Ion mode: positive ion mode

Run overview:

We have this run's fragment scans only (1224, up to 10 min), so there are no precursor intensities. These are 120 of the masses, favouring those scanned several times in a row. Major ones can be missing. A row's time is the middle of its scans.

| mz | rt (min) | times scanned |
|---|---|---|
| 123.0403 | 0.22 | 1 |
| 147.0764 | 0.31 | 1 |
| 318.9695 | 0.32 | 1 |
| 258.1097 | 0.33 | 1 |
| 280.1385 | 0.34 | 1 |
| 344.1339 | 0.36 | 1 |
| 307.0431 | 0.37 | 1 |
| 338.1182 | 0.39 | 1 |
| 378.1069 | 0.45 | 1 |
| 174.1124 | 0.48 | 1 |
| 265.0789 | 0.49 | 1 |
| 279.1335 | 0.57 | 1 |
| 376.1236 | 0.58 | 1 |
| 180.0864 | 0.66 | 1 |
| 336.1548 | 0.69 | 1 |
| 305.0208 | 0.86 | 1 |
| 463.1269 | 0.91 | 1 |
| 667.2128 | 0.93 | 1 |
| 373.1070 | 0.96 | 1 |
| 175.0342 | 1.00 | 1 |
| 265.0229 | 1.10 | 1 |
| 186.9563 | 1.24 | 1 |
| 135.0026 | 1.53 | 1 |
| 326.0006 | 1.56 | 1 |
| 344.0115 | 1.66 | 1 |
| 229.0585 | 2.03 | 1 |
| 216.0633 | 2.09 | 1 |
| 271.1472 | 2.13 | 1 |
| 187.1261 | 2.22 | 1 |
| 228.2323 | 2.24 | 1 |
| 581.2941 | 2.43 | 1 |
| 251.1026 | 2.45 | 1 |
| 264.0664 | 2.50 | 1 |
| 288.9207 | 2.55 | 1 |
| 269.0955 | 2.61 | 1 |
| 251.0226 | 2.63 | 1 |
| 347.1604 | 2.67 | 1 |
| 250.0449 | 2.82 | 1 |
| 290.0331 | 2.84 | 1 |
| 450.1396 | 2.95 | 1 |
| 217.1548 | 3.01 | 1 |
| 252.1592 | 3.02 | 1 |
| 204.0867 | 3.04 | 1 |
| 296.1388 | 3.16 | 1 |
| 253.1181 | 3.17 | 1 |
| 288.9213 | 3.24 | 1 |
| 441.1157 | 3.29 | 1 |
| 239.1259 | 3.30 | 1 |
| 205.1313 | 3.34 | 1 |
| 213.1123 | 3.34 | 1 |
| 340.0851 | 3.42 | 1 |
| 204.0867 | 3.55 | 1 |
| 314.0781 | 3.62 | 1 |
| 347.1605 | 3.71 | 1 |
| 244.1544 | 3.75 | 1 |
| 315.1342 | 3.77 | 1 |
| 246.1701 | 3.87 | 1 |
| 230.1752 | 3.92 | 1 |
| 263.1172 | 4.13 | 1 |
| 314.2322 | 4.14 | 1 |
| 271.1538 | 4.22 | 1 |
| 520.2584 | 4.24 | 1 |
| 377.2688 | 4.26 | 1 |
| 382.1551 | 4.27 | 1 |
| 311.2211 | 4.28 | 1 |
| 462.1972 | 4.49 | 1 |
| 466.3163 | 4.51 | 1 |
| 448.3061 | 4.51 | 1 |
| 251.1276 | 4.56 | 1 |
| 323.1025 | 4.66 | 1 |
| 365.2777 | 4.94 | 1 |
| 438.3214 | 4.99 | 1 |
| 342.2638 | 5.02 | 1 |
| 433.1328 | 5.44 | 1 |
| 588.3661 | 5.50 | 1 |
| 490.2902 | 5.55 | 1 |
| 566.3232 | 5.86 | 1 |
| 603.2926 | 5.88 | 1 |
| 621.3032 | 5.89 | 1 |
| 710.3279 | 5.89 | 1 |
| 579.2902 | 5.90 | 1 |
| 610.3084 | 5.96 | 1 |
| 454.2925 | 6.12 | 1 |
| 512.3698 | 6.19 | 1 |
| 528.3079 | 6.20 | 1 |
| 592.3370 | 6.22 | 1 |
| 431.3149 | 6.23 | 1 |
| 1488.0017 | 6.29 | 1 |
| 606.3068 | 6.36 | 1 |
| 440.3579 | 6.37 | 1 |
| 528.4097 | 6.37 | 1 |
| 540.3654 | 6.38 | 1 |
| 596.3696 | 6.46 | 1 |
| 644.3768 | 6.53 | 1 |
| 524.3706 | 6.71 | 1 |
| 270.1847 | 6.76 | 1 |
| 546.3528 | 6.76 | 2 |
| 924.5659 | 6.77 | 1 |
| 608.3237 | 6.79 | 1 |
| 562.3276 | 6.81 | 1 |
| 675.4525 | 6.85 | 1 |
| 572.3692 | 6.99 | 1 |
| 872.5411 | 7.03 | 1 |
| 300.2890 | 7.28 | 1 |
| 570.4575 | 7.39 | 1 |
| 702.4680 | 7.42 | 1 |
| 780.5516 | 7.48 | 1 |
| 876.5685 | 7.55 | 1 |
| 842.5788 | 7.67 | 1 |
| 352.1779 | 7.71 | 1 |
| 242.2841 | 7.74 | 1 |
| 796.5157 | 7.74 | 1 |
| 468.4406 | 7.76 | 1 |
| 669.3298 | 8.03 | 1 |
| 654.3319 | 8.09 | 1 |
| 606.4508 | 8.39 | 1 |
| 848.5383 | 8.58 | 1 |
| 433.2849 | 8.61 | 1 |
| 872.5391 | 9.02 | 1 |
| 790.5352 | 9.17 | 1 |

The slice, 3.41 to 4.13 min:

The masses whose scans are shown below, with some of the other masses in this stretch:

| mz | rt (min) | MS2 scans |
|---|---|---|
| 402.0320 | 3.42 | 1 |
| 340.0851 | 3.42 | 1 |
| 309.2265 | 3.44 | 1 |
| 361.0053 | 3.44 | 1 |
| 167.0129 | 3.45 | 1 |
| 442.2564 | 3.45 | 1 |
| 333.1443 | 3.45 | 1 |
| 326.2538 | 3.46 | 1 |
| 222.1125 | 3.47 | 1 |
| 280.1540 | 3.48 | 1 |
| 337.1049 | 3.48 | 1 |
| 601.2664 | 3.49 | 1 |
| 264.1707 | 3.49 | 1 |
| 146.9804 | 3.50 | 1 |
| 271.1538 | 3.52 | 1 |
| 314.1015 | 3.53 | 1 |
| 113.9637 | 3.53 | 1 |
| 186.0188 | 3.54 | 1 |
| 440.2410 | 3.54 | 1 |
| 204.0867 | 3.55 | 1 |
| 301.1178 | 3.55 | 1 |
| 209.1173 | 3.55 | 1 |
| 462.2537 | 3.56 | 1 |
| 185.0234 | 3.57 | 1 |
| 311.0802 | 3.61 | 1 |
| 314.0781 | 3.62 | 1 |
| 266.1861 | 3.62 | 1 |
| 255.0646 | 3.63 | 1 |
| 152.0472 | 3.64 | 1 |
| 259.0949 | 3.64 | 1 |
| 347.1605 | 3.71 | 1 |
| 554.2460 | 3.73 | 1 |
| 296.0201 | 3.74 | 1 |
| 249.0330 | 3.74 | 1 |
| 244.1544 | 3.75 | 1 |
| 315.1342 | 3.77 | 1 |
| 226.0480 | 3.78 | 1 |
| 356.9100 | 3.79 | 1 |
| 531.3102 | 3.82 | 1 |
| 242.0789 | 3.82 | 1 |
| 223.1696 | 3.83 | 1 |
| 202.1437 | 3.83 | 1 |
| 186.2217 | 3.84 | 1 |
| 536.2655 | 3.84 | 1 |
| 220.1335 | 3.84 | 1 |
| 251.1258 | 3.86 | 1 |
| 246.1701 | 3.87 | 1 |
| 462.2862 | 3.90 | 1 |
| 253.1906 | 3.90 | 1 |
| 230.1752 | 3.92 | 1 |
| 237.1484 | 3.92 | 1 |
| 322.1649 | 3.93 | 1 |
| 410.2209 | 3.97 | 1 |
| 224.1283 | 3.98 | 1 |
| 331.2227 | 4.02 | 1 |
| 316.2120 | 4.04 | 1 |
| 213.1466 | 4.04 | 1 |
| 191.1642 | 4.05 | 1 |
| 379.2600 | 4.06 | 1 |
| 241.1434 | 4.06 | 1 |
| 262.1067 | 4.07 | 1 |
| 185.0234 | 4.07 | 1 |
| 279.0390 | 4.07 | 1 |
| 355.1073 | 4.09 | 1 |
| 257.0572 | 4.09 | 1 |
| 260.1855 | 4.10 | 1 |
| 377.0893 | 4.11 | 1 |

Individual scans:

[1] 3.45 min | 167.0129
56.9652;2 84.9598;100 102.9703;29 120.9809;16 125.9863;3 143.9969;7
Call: Reads as inorganic or metal-containing ion. Estimated probability 0.80.

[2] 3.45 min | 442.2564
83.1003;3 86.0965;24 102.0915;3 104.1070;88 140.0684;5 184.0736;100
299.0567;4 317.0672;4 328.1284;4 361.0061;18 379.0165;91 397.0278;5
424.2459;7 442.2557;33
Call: A weak lead: LPC 11:0;O, C19H40NO8P, [M+H]+. Estimated probability 0.60.
Assigned peaks: 442.2557: C19H41NO8P+ (precursor) | 424.2459: C19H39NO7P+ (H2O lost) | 184.0736: C5H15NO4P+ | 104.1070: C5H14NO+ | 86.0965: C5H12N+

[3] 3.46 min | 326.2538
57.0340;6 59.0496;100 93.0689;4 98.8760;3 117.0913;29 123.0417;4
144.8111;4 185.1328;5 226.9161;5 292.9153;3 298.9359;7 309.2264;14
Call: [M+NH4]+ of C15H32O6; best candidate, uncertain: PPG (5), CC(O)COC(C)COC(C)COC(C)COC(C)CO. Estimated probability 0.69. Class: Organooxygen compounds.
Ranked candidates for C15H32O6 [M+NH4]+: PPG (5), CC(O)COC(C)COC(C)COC(C)COC(C)CO, p=0.69 | OCCCOCCCOCCCOCCCOCCCO, p=0.09 | CC(O)COCC(C)OC(C)COCC(C)OC(C)CO, p=0.03 | not listed, p=0.19
Assigned peaks: 309.2264: C15H33O6+ (NH3 lost) | 117.0913: C6H13O2+ | 59.0496: C3H7O+ | 57.0340: C3H5O+

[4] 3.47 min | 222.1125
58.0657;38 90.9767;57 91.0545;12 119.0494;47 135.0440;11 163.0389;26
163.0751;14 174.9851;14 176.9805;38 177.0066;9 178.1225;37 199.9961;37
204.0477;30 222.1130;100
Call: Composition C12H16NO3+; not identified further. This scan alone may not settle the call.

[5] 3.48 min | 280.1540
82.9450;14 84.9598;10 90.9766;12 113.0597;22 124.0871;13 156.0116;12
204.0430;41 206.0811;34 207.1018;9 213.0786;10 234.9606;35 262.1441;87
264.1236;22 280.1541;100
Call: Ion formula probably C15H22NO4+. This ion alone may not settle the call. Estimated probability 0.79.
Assigned peaks: 280.1541: C15H22NO4+ (precursor) | 264.1236: C14H18NO4+ (CH4 lost) | 262.1441: C15H20NO3+ (H2O lost) | 207.1018: C12H15O3+ (C3H7NO lost) | 206.0811: C11H12NO3+ (C4H10O lost) | 113.0597: C6H9O2+

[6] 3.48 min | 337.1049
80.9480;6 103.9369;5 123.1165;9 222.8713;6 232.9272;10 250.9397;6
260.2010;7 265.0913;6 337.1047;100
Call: Ion formula probably C18H18NaO5+. This scan alone may not settle the call.

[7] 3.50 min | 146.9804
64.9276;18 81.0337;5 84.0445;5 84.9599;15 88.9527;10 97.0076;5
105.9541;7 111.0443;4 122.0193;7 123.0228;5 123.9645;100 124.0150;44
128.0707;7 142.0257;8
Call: Reads as inorganic or metal-containing ion. This scan alone may not settle the call. Estimated probability 0.78.

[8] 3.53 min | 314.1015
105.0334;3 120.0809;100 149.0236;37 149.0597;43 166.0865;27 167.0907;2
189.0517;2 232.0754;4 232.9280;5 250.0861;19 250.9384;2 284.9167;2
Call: [M+H]+ of C17H15NO5, probably 2-[(1-carboxy-2-phenylethyl)carbamoyl]benzoic acid, O=C(O)c1ccccc1C(=O)NC(Cc1ccccc1)C(=O)O. Estimated probability 0.76. Class: Carboxylic acids and derivatives.
Ranked candidates for C17H15NO5 [M+H]+: 2-[(1-carboxy-2-phenylethyl)carbamoyl]benzoic acid, O=C(O)c1ccccc1C(=O)NC(Cc1ccccc1)C(=O)O, p=0.76 | not listed, p=0.24
Assigned peaks: 250.0861: C16H12NO2+ (CH2O2 + H2O lost) | 166.0865: C9H12NO2+ (piece *NC(Cc1ccccc1)C(=O)O) | 149.0597: C9H9O2+ (piece *C(Cc1ccccc1)C(=O)O) | 149.0236: C8H5O3+ (piece *C(=O)c1ccccc1C(=O)O) | 120.0809: C8H10N+ phenylalanine immonium

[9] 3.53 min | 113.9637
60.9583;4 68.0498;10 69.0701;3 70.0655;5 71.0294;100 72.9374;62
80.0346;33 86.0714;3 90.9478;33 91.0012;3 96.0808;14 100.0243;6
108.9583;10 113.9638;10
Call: Probably not a sample metabolite as such: iron adduct ion, FeC2H4NO+. This scan alone may not settle the call. Estimated probability 0.95.

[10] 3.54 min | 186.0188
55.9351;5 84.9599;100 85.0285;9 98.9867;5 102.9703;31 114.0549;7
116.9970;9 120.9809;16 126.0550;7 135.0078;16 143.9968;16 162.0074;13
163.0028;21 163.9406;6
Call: Probably not a sample metabolite as such: calcium adduct ion, CaC4H8N3O3+. Estimated probability 0.61.

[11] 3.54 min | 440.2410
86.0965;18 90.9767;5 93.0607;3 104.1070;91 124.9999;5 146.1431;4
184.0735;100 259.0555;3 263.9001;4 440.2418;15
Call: A weak lead: PC 11:0, C19H38NO8P, [M+H]+. Estimated probability 0.93.
Assigned peaks: 440.2418: C19H39NO8P+ (precursor) | 184.0735: C5H15NO4P+ | 124.9999: C2H6O4P+ | 104.1070: C5H14NO+ | 86.0965: C5H12N+

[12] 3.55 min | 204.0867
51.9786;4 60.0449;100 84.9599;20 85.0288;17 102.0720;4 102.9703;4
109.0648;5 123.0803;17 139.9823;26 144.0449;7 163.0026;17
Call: Ion formula probably C8H14NO5+. This spectrum alone may not be enough to confirm it. Estimated probability 0.82.
Ranked candidates: N-Acetyl-glucopyranosylamine, CC(=O)NC1OC(CO)C(O)C(O)C1O as [M+H-H2O]+, p=0.07 | CC(=O)NC1=CC(O)C(O)C(CO)O1 as [M+H]+, p=0.04 | not listed, p=0.89
Assigned peaks: 109.0648: C7H9O+ (CH5NO4 lost) | 85.0288: C4H5O2+ | 60.0449: C2H6NO+

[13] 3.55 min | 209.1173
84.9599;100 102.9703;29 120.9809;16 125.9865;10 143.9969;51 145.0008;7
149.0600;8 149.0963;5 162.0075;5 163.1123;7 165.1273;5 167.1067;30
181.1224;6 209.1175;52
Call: Composition C12H17O3+; not identified further. This scan alone may not settle the call. Some main peaks are unassigned, so the spectrum may be mixed.

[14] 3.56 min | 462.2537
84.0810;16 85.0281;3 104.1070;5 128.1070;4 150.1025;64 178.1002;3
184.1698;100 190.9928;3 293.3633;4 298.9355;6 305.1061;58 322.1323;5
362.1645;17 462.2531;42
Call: Small ions: 150.1025 C8H12N3+, 104.1070 C5H14NO+, 84.0810 C5H10N+. Possible markers: 84.0810 (lysine or pipecolate immonium). Formula candidates: C23H36N5O3S+, score 0.09.

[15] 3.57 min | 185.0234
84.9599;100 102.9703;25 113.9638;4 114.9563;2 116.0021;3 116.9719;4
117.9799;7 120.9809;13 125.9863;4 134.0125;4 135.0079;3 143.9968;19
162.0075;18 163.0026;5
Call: Probably not a sample metabolite as such: calcium adduct ion, CaC5H9N2O3+. Estimated probability 0.93.

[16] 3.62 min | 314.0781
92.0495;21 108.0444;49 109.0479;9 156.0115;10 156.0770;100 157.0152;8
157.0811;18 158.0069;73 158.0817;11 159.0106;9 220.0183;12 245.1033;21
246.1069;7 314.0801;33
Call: Small ions: 158.0817 C7H12NO3+, 108.0444 C6H6NO+, 92.0495 C6H6N+.

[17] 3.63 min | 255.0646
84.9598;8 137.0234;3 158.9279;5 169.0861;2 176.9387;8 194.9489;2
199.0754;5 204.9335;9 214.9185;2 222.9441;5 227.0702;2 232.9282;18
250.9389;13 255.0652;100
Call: Reads as inorganic or metal-containing ion. Estimated probability 0.80.

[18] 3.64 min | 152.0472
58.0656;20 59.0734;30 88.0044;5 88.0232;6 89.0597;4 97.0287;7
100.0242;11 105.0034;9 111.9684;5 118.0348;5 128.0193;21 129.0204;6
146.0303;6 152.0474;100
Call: Ion formula probably C6H11KNO+. This ion alone may not settle the call.

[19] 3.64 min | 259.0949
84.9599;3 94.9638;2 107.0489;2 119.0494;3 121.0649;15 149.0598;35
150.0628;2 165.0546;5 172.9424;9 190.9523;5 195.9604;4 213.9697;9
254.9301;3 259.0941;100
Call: Ion formula probably C13H16NaO4+. Estimated probability 0.65.
Assigned peaks: 259.0941: C13H16NaO4+ (precursor) | 165.0546: C9H9O3+ (C4H7NaO lost) | 149.0598: C9H9O2+ | 121.0649: C8H9O+ | 119.0494: C8H7O+ | 107.0489: C7H7O+

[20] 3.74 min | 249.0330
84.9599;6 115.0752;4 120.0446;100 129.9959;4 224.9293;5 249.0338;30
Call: C11H9N2O3S+; most likely C11H8N2O3S as [M+H]+. No structure assigned. Estimated probability 0.70.
Ranked candidates for C11H8N2O3S [M+H]+: 4-(1,3-thiazole-4-carbonylamino)benzoic acid, O=C(O)c1ccc(NC(=O)c2cscn2)cc1, p=0.08 | 4-(1,3-thiazole-2-carbonylamino)benzoic acid, O=C(O)c1ccc(NC(=O)c2nccs2)cc1, p=0.08 | not listed, p=0.84
Assigned peaks: 249.0338: C11H9N2O3S+ (precursor) | 129.9959: C4H4NO2S+ | 120.0446: C7H6NO+

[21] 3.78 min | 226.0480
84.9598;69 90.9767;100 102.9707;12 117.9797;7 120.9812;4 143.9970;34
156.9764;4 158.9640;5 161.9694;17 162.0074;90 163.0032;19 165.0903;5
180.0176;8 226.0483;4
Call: Probably not a sample metabolite as such: calcium adduct ion, CaC4H14N2O6+. Estimated probability 0.59.

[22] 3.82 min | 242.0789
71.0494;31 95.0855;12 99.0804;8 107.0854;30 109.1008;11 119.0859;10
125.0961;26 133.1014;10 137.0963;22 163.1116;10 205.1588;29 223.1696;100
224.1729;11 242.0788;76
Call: Ion formula probably C12H13NNaO3+. This ion alone may not settle the call.

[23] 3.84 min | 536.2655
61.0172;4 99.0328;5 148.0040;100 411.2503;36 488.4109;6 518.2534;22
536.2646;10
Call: Tentatively CC(CCC(=O)NCCS(=O)(=O)O)C1CCC2C3C(O)CC4CC(O)CCC4(C)C3CC(=O)C12C or a related isomer (C26H43NO7S, [M+Na]+). Estimated probability 0.63. Class: Steroids and steroid derivatives.
Assigned peaks: 536.2646: C26H43NNaO7S+ (precursor) | 518.2534: C26H41NNaO6S+ (H2O lost) | 411.2503: C24H36NaO4+ | 148.0040: C2H7NNaO3S+

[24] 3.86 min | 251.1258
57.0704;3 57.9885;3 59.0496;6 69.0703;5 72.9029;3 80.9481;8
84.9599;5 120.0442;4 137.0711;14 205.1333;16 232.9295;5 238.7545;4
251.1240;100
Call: Composition C12H20NaO4+; not identified further. This ion alone may not settle the call.

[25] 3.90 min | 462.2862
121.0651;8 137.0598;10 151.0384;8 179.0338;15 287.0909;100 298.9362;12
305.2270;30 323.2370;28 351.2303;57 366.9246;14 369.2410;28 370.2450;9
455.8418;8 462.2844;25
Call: Small ions: 121.0651 C8H9O+. Formula candidates: C26H40NO6+, score 0.18.

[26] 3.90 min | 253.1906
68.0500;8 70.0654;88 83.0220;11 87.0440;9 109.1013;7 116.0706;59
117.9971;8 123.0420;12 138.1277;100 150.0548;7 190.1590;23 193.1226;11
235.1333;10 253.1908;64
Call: Ion formula probably C14H25N2O2+. Estimated probability 0.74.
Assigned peaks: 253.1908: C14H25N2O2+ (precursor) | 193.1226: C12H17O2+ (C2H8N2 lost) | 190.1590: C13H20N+ (CH5NO2 lost) | 138.1277: C9H16N+ | 116.0706: C5H10NO2+ | 109.1013: C8H13+ | 87.0440: C4H7O2+ | 70.0654: C4H8N+ | 68.0500: C4H6N+

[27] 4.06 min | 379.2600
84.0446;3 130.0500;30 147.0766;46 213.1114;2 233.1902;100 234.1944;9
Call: Small ions: 147.0766 C5H11N2O3+, 130.0500 C5H8NO3+. Formula candidates: C21H35N2O4+, score 0.26.

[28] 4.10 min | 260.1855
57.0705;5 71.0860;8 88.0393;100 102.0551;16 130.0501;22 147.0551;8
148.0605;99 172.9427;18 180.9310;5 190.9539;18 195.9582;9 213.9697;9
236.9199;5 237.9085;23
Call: Ion formula probably C13H26NO4+. This spectrum alone may not be enough to confirm it. Estimated probability 0.73.
Assigned peaks: 148.0605: C5H10NO4+ | 130.0501: C5H8NO3+ | 102.0551: C4H8NO2+ | 88.0393: C3H6NO2+ | 71.0860: C5H11+ | 57.0705: C4H9+

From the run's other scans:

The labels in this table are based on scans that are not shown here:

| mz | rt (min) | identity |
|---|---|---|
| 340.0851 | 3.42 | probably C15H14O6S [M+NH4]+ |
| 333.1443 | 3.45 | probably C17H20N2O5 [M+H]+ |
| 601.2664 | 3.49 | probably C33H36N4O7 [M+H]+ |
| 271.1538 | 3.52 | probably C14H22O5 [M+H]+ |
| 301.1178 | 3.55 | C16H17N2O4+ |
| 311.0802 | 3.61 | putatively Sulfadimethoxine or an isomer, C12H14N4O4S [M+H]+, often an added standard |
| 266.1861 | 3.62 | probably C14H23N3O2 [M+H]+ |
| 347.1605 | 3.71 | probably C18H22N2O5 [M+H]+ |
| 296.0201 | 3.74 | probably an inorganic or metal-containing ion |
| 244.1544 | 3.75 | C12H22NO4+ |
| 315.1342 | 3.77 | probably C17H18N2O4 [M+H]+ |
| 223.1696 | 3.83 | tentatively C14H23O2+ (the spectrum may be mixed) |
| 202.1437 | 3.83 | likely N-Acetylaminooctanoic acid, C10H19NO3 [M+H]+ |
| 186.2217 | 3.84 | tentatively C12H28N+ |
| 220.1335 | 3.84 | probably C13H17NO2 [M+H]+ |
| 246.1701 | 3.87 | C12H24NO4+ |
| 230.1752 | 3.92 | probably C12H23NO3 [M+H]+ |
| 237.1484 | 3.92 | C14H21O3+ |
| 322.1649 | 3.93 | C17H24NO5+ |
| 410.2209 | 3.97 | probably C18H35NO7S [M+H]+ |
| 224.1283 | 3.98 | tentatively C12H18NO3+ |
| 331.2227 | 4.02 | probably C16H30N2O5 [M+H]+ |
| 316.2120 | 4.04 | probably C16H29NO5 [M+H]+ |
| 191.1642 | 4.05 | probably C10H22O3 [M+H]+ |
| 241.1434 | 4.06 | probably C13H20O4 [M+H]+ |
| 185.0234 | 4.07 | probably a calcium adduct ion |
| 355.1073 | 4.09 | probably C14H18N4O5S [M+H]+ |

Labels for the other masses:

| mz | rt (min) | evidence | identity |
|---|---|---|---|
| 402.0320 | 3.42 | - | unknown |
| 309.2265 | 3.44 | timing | probably [M+H]+ of the molecule that gives 326.2538 (tentatively PPG (5)), usually a lab contaminant |
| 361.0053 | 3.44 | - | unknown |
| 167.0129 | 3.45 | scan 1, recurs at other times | probably an inorganic or metal-containing ion (perhaps background, or a peak's tail) |
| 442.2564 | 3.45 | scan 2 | tentatively LPC 11:0;O, C19H40NO8P [M+H]+ |
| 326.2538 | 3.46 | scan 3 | tentatively PPG (5), C15H32O6 [M+NH4]+, usually a lab contaminant |
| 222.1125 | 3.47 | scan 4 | probably C12H16NO3+ |
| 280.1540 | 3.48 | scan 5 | tentatively C15H22NO4+ |
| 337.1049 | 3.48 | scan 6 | tentatively C18H18NaO5+ |
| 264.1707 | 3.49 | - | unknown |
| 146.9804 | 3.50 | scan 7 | probably an inorganic or metal-containing ion |
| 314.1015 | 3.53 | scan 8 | likely 2-[(1-carboxy-2-phenylethyl)carbamoyl]benzoic acid, C17H15NO5 [M+H]+ |
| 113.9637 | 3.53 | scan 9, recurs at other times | probably an iron adduct ion (perhaps background, or a peak's tail) |
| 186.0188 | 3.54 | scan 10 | probably a calcium adduct ion |
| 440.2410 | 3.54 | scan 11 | tentatively PC 11:0, C19H38NO8P [M+H]+ |
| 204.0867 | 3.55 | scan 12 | tentatively C8H14NO5+ |
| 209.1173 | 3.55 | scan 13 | probably C12H17O3+ (the spectrum may be mixed) |
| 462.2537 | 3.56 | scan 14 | unknown |
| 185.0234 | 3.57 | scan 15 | probably a calcium adduct ion |
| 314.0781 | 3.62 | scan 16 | unknown |
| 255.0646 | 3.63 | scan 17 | probably an inorganic or metal-containing ion |
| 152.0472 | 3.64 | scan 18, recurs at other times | tentatively C6H11KNO+ (perhaps background, or a peak's tail) |
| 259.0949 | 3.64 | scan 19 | tentatively C13H16NaO4+ |
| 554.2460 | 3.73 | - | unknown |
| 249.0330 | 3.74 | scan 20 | probably C11H8N2O3S [M+H]+ |
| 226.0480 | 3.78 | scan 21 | probably a calcium adduct ion |
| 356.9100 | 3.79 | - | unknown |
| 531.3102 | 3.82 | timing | probably [M+NH4]+ of the molecule that gives 536.2655 (C26H43NO7S) |
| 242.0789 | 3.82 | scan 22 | tentatively C12H13NNaO3+ |
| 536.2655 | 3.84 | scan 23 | tentatively CC(CCC(=O)NCCS(=O)(=O)O)C1CCC2C3C(O)CC4CC(O)CCC4(C)C3CC(=O)C12C or an isomer, C26H43NO7S [M+Na]+ |
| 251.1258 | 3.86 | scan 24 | probably C12H20NaO4+ |
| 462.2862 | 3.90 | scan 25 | unknown |
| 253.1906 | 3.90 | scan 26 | tentatively C14H25N2O2+ |
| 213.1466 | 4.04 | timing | probably [M+Na]+ of the molecule that gives 191.1642 (C10H22O3) |
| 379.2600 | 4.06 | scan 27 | unknown |
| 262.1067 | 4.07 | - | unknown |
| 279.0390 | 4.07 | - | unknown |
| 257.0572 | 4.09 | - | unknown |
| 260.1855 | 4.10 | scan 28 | tentatively C13H26NO4+ |
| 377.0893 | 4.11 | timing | probably [M+Na]+ of the molecule that gives 355.1073 (C14H18N4O5S) |

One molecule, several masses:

- At 3.46 min, 2 masses probably come from one molecule, tentatively PPG (5) (C15H32O6), usually a lab contaminant: 326.2538 [M+NH4]+ and 309.2265 [M+H]+.
- At 3.84 min, 2 masses probably come from one molecule, tentatively CC(CCC(=O)NCCS(=O)(=O)O)C1CCC2C3C(O)CC4CC(O)CCC4(C)C3CC(=O)C12C or an isomer (C26H43NO7S): 536.2655 [M+Na]+ and 531.3102 [M+NH4]+.
- At 4.05 min, 2 masses probably come from one molecule, C10H22O3: 191.1642 [M+H]+ and 213.1466 [M+Na]+.
- At 4.09 min, 2 masses probably come from one molecule, C14H18N4O5S: 355.1073 [M+H]+ and 377.0893 [M+Na]+.